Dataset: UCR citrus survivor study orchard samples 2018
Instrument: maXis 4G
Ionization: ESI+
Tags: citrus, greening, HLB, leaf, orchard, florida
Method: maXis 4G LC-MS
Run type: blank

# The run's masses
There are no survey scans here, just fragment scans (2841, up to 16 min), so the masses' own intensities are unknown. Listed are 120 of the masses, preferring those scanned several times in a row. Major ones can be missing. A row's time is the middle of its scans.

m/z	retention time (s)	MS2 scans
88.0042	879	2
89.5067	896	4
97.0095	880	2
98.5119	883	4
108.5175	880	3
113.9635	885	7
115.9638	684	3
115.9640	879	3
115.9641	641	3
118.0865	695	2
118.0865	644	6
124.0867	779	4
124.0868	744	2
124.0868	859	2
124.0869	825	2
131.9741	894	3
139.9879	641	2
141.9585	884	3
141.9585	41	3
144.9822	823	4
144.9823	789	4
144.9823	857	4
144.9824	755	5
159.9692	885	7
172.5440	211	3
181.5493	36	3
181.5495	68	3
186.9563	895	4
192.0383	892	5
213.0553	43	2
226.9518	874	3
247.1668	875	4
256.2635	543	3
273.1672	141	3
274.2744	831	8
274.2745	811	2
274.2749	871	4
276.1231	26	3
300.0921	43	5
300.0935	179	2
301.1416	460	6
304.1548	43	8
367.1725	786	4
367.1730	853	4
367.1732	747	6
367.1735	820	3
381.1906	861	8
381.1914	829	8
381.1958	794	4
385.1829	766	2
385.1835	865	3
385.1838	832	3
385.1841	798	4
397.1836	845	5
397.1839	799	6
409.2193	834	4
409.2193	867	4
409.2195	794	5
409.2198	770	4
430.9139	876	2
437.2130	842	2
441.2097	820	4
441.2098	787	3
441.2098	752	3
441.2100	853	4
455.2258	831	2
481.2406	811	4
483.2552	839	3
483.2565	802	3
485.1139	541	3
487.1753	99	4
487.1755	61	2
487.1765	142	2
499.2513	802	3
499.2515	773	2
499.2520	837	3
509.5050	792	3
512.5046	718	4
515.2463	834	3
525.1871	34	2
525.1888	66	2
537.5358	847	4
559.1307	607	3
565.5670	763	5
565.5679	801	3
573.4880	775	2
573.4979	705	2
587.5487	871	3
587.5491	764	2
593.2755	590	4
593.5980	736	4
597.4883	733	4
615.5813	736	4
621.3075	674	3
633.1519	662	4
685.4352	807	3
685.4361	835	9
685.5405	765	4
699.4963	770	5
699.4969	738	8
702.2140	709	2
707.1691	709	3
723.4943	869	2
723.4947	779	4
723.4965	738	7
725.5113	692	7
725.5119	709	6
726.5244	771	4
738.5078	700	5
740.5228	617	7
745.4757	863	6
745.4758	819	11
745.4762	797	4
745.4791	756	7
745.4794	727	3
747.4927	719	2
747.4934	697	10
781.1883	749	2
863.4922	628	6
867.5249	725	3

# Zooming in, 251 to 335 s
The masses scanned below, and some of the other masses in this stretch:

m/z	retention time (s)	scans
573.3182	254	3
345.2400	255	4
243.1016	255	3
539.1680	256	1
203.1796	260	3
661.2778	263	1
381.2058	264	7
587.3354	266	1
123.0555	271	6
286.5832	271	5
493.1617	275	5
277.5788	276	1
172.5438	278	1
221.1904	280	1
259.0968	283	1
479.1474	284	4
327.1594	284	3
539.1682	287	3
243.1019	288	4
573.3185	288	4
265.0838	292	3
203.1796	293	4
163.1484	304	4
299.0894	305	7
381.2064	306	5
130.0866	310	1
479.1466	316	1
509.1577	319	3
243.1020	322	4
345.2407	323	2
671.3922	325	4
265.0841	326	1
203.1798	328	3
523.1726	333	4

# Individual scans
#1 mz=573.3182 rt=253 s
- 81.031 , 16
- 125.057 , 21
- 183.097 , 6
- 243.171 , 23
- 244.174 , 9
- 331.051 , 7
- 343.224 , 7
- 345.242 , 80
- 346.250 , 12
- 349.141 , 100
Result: Best ion formula, uncertain: C34H46NaO6+.
Annotated peaks: 349.141 C20H22NaO4+; 346.250 C22H34O3+•; 343.224 C20H32NaO3+; 243.171 C15H24NaO+; 125.057 C5H10NaO2+; 81.031 C3H6NaO+

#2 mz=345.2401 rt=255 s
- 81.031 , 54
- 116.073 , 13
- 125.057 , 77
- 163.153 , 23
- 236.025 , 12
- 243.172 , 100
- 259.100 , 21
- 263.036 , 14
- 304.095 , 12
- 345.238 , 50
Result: Best ion formula, uncertain: C20H34NaO3+.
Annotated peaks: 345.238 precursor; 243.172 C15H24NaO+; 125.057 C5H10NaO2+; 81.031 C3H6NaO+

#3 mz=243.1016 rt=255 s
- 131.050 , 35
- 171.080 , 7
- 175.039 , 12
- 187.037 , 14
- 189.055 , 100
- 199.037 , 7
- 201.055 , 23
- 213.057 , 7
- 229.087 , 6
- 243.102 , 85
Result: The ion is C15H15O3+. Likely class: Coumarins and derivatives.
Annotated peaks: 243.102 precursor; 201.055 C12H9O3+ loss of C3H6; 189.055 C11H9O3+ loss of C4H6; 175.039 C10H7O3+ loss of C5H8; 171.080 C12H11O+ loss of C3H4O2; 131.050 C9H7O+

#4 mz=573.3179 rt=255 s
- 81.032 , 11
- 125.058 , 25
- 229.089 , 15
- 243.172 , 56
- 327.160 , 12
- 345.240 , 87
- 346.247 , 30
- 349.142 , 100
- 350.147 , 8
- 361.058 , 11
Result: Best ion formula, uncertain: C34H46NaO6+.
Annotated peaks: 327.160 C20H23O4+; 243.172 C15H24NaO+

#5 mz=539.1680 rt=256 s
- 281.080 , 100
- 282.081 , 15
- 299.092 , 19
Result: The ion is C30H28NaO8+.
Annotated peaks: 299.092 C17H15O5+

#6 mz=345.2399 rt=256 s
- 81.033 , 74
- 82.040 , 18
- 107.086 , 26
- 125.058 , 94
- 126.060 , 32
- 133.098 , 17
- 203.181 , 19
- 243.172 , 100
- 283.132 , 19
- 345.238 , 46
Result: Best ion formula, uncertain: C20H34NaO3+.

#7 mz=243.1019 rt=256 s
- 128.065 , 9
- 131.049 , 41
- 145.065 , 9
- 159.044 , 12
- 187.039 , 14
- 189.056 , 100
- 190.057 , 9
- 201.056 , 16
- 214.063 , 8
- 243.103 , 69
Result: The ion is C15H15O3+. This scan alone may not settle the call.

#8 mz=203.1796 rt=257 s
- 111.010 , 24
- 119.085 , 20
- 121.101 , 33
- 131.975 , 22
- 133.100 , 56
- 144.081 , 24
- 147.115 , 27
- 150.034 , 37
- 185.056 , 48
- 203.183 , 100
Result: Fragments with one fitting formula: 133.100 C10H13+, 121.101 C9H13+. No confident formula. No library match.

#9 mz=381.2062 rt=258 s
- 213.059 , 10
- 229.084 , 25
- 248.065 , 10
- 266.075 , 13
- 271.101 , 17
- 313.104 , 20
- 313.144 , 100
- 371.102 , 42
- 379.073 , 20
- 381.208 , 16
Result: Best ion formula, uncertain: C24H29O4+.

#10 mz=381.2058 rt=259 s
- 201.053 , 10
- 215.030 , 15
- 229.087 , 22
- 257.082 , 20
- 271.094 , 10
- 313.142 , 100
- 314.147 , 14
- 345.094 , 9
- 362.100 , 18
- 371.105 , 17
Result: Best ion formula, uncertain: C24H29O4+. This scan alone may not settle the call.

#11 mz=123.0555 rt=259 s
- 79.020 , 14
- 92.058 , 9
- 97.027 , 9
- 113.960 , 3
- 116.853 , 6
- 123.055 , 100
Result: Best ion formula, uncertain: C6H7N2O+. This scan alone may not settle the call.

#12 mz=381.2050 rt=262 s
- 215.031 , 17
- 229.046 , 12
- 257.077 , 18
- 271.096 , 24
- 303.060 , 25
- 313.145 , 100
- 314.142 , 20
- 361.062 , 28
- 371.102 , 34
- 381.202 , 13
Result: Best ion formula, uncertain: C24H29O4+. This scan alone may not settle the call.

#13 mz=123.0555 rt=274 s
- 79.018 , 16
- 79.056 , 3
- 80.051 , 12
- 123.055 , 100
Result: Ion C6H7N2O+, likely [M+H]+ of C6H6N2O; structure open.
Chance of each structure for C6H6N2O [M+H]+: Nicotinamide, NC(=O)c1cccnc1 (0.32); 4H-pyrrolo[1,2-e][1,2,5]oxadiazine, C1=NOc2cccn2C1 (0.11); Isonicotinamide, NC(=O)c1ccncc1 (0.10); other (0.47)
Annotated peaks: 123.055 precursor; 79.018 C5H3O+ loss of CH4N2

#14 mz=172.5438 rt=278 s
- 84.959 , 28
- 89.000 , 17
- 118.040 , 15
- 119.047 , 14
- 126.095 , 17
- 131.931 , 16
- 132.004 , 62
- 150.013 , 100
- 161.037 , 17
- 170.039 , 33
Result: No confident formula. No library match.

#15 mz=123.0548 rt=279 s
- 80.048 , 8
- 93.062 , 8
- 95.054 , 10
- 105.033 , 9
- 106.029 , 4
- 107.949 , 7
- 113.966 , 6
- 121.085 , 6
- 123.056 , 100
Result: Best ion formula, uncertain: C6H7N2O+. This scan alone may not settle the call.

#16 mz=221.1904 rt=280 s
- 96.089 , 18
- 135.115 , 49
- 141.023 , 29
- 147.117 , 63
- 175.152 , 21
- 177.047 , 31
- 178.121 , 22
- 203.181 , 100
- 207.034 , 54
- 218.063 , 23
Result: Fragments with one fitting formula: 147.117 C11H15+. No confident formula. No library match.

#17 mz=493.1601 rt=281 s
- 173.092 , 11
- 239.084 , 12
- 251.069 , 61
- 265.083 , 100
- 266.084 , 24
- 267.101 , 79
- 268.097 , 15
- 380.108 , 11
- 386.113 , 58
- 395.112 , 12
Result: Best ion formula, uncertain: C29H26NaO6+. This scan alone may not settle the call.
Annotated peaks: 267.101 C17H15O3+; 265.083 C15H14NaO3+; 251.069 C14H12NaO3+

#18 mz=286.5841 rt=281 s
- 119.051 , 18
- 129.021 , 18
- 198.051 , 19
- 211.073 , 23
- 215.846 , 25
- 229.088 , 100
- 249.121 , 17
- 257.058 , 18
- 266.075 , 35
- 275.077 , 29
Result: No confident formula. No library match.

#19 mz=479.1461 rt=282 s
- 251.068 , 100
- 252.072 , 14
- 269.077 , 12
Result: Best ion formula, uncertain: C28H24NaO6+. This scan alone may not settle the call.
Annotated peaks: 251.068 C14H12NaO3+

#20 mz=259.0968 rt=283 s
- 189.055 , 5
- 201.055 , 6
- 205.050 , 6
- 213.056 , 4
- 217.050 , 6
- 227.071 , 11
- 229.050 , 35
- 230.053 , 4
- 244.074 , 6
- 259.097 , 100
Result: The ion is C15H15O4+. Likely class: Coumarins and derivatives.
Annotated peaks: 259.097 precursor; 244.074 C14H12O4+•; 229.050 C13H9O4+ loss of C2H6; 227.071 C14H11O3+ loss of CH4O; 217.050 C12H9O4+ loss of C3H6; 213.056 C13H9O3+ loss of C2H6O; 205.050 C11H9O4+ loss of C4H6; 201.055 C12H9O3+ loss of C3H6O; 189.055 C11H9O3+ loss of C4H6O

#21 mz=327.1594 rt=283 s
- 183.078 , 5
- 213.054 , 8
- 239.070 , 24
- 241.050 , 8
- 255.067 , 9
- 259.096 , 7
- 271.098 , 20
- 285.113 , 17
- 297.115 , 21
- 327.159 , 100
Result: Ion C20H23O4+, likely [M+H]+ of C20H22O4; structure open.
Chance of each structure for C20H22O4 [M+H]+: Dentatin, C=CC(C)(C)c1c2c(c(OC)c3ccc(=O)oc13)C=CC(C)(C)O2 (0.29); C=CC(C)(C)c1c(OC)c2c(c3ccc(=O)oc13)OC(C)(C)C=C2 (0.17); other (0.54)
Annotated peaks: 285.113 C17H17O4+ loss of C3H6; 259.096 C15H15O4+ loss of C5H8; 241.050 C14H9O4+ loss of C6H14; 239.070 C15H11O3+ loss of C5H12O; 213.054 C13H9O3+

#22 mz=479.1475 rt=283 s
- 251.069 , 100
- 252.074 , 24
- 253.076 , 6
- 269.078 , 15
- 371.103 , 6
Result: The ion is C28H24NaO6+. Likely class: Coumarins and derivatives.
Annotated peaks: 371.103 C25H16NaO2+; 269.078 C14H14NaO4+; 251.069 C16H11O3+

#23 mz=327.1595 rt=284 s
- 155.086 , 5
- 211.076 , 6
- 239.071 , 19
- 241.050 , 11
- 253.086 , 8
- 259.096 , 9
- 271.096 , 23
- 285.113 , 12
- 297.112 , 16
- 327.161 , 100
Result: The ion is C20H23O4+.
Annotated peaks: 327.161 precursor; 297.112 C18H17O4+ loss of C2H6; 285.113 C17H17O4+ loss of C3H6; 271.096 C16H15O4+ loss of C4H8; 259.096 C15H15O4+ loss of C5H8; 253.086 C16H13O3+ loss of C4H10O; 241.050 C14H9O4+ loss of C6H14; 239.071 C15H11O3+ loss of C5H12O; 211.076 C14H11O2+; 155.086 C12H11+

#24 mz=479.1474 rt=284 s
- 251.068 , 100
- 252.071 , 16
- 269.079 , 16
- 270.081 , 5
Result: The ion is C28H24NaO6+. Likely class: Coumarins and derivatives.
Annotated peaks: 251.068 C14H12NaO3+

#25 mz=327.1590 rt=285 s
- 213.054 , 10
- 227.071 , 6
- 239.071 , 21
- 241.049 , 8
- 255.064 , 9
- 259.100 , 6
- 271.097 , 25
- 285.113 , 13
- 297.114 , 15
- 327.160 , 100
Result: Ion C20H23O4+, likely [M+H]+ of C20H22O4; structure open.
Chance of each structure for C20H22O4 [M+H]+: Dentatin, C=CC(C)(C)c1c2c(c(OC)c3ccc(=O)oc13)C=CC(C)(C)O2 (0.29); C=CC(C)(C)c1c(OC)c2c(c3ccc(=O)oc13)OC(C)(C)C=C2 (0.17); other (0.54)
Annotated peaks: 327.160 precursor; 285.113 C17H17O4+ loss of C3H6; 271.097 C16H15O4+ loss of C4H8; 241.049 C14H9O4+ loss of C6H14; 239.071 C15H11O3+ loss of C5H12O; 227.071 C14H11O3+; 213.054 C13H9O3+

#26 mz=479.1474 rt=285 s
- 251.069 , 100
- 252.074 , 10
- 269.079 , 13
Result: The ion is C28H24NaO6+. Likely class: Coumarins and derivatives.

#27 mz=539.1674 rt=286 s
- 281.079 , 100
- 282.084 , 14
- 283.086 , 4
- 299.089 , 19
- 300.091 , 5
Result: The ion is C30H28NaO8+.
Annotated peaks: 299.089 C15H16NaO5+

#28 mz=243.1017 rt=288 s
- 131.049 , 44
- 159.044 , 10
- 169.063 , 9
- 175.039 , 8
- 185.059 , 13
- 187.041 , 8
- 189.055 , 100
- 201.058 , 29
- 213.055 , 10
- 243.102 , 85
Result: The ion is C15H15O3+. Likely class: Coumarins and derivatives.
Annotated peaks: 243.102 precursor; 213.055 C13H9O3+ loss of C2H6; 189.055 C11H9O3+ loss of C4H6; 185.059 C12H9O2+ loss of C3H6O; 175.039 C10H7O3+ loss of C5H8; 159.044 C10H7O2+ loss of C5H8O; 131.049 C9H7O+

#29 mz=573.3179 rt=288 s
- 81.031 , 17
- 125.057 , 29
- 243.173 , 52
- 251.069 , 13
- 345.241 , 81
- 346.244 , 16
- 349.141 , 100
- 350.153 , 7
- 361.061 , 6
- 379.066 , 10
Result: Best ion formula, uncertain: C34H46NaO6+.
Annotated peaks: 349.141 C20H22NaO4+; 251.069 C16H11O3+; 125.057 C5H10NaO2+; 81.031 C3H6NaO+

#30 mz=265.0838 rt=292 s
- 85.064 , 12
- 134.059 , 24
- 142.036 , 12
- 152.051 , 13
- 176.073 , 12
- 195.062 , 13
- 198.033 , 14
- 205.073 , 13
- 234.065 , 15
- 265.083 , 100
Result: The ion is C15H14NaO3+. This ion alone may not settle the call.

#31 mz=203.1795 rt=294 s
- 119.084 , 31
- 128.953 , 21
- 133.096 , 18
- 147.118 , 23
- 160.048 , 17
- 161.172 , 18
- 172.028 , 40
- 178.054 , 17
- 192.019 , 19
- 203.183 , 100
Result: Neutral losses: C4H8 to 147.118. Fragments with one fitting formula: 147.118 C11H15+. No confident formula. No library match.

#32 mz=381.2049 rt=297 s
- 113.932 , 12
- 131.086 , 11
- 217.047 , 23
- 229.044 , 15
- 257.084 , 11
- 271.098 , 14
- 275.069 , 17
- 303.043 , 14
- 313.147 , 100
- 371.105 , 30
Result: Best ion formula, uncertain: C24H29O4+. This scan alone may not settle the call.

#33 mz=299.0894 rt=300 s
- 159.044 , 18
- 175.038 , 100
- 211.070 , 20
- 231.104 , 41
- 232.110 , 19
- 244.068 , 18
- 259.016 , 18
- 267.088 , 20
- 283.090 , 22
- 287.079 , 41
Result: Best ion formula, uncertain: C15H16NaO5+. This scan alone may not settle the call. Much of the strong signal is not assigned to this ion.

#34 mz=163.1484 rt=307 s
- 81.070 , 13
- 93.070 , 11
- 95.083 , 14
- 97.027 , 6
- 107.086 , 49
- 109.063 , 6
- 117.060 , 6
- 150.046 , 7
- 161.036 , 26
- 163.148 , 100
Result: Best ion formula, uncertain: C12H19+.

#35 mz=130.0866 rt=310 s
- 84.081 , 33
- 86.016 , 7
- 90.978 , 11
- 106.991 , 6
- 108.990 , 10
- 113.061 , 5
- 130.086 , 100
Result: Ion C6H12NO2+, likely [M+H]+ of C6H11NO2; structure open.

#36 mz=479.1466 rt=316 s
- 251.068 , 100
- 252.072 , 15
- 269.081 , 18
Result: The ion is C28H24NaO6+. This scan alone may not settle the call.
Annotated peaks: 269.081 C16H13O4+; 251.068 C14H12NaO3+

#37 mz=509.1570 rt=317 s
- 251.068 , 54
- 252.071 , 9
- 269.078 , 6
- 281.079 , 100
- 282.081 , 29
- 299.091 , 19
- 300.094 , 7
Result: Ion C29H26NaO7+, likely [M+Na]+ of C29H26O7; structure open. This scan alone may not settle the call.
Annotated peaks: 299.091 C17H15O5+; 269.078 C14H14NaO4+; 251.068 C14H12NaO3+

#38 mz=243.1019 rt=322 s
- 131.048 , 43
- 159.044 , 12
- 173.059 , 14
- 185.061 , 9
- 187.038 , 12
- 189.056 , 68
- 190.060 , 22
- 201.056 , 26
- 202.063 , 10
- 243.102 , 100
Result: The ion is C15H15O3+. This scan alone may not settle the call.

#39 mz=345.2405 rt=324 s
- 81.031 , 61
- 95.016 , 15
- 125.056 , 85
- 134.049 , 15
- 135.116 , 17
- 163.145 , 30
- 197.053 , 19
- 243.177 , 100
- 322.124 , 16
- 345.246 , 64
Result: No confident formula. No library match.

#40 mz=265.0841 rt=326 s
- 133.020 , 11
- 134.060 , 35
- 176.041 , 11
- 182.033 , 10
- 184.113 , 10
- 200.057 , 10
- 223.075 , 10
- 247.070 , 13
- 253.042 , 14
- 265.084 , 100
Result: The ion is C15H14NaO3+. This ion alone may not settle the call.

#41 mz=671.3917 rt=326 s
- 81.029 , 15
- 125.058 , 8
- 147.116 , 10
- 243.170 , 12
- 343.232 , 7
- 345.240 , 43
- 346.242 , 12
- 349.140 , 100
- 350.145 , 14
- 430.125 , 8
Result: [M+H]+ of C38H50N6O5; a weak lead is COc1ccc(C23CCC(CN(C(=O)C4CCC(OC(=O)N5CC(O)C5)CC4)c4nccc(-c5cnn(C(C)C)c5)n4)(CC2)CC3)cc1C or something close to it. This scan alone may not settle the call.
Annotated peaks: 349.140 C18H17N6O2+; 343.232 C16H31N4O4+; 243.170 C12H23N2O3+

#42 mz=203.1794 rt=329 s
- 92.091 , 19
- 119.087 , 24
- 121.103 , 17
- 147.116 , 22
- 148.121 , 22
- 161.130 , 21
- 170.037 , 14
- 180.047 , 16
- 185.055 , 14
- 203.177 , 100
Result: Neutral losses: C4H8 to 147.116. Fragments with one fitting formula: 147.116 C11H15+. No confident formula. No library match.

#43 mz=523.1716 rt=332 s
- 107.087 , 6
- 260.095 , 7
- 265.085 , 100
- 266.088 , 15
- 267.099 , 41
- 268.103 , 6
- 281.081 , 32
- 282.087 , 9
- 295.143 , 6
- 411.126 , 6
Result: Best ion formula, uncertain: C30H28NaO7+. This scan alone may not settle the call.
Annotated peaks: 281.081 C17H13O4+; 267.099 C15H16NaO3+; 265.085 C17H13O3+

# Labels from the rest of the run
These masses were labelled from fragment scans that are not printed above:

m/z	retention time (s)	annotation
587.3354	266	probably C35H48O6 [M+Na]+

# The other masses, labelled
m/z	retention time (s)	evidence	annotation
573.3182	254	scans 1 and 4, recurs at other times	tentatively C34H46NaO6+ (perhaps background, or a peak's tail)
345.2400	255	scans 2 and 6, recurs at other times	tentatively C20H34NaO3+ (perhaps background, or a peak's tail)
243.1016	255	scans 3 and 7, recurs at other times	C15H15O3+ (perhaps background, or a peak's tail)
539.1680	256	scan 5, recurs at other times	C30H28NaO8+ (perhaps background, or a peak's tail)
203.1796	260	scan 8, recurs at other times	no label (perhaps background, or a peak's tail)
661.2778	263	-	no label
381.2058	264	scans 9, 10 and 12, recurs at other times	tentatively C24H29O4+ (perhaps background, or a peak's tail)
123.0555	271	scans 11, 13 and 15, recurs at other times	probably C6H6N2O [M+H]+ (perhaps background, or a peak's tail)
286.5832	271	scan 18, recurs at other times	no label (perhaps background, or a peak's tail)
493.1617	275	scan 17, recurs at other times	tentatively C29H26NaO6+ (perhaps background, or a peak's tail)
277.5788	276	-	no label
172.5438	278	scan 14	no label
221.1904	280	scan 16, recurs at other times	no label (perhaps background, or a peak's tail)
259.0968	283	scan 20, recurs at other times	C15H15O4+ (perhaps background, or a peak's tail)
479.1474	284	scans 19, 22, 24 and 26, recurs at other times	tentatively C28H24NaO6+ (perhaps background, or a peak's tail)
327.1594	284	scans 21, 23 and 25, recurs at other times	probably C20H22O4 [M+H]+ (perhaps background, or a peak's tail)
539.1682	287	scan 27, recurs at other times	C30H28NaO8+ (perhaps background, or a peak's tail)
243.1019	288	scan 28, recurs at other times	C15H15O3+ (perhaps background, or a peak's tail)
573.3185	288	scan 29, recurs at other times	tentatively C34H46NaO6+ (perhaps background, or a peak's tail)
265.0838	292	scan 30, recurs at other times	probably C15H14NaO3+ (perhaps background, or a peak's tail)
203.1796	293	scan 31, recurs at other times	no label (perhaps background, or a peak's tail)
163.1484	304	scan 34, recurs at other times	tentatively C12H19+ (perhaps background, or a peak's tail)
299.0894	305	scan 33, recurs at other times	tentatively C15H16NaO5+ (the spectrum may be mixed) (perhaps background, or a peak's tail)
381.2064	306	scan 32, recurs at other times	tentatively C24H29O4+ (perhaps background, or a peak's tail)
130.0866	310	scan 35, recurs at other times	probably C6H11NO2 [M+H]+ (perhaps background, or a peak's tail)
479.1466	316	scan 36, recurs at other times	probably C28H24NaO6+ (perhaps background, or a peak's tail)
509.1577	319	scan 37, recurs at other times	probably C29H26O7 [M+Na]+ (perhaps background, or a peak's tail)
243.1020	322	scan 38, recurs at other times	probably C15H15O3+ (perhaps background, or a peak's tail)
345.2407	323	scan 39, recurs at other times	no label (perhaps background, or a peak's tail)
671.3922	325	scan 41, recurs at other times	tentatively COc1ccc(C23CCC(CN(C(=O)C4CCC(OC(=O)N5CC(O)C5)CC4)c4nccc(-c5cnn(C(C)C)c5)n4)(CC2)CC3)cc1C or an isomer, C38H50N6O5 [M+H]+ (perhaps background, or a peak's tail)
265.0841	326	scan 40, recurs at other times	probably C15H14NaO3+ (perhaps background, or a peak's tail)
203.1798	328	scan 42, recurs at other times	no label (perhaps background, or a peak's tail)
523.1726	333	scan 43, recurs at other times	tentatively C30H28NaO7+ (perhaps background, or a peak's tail)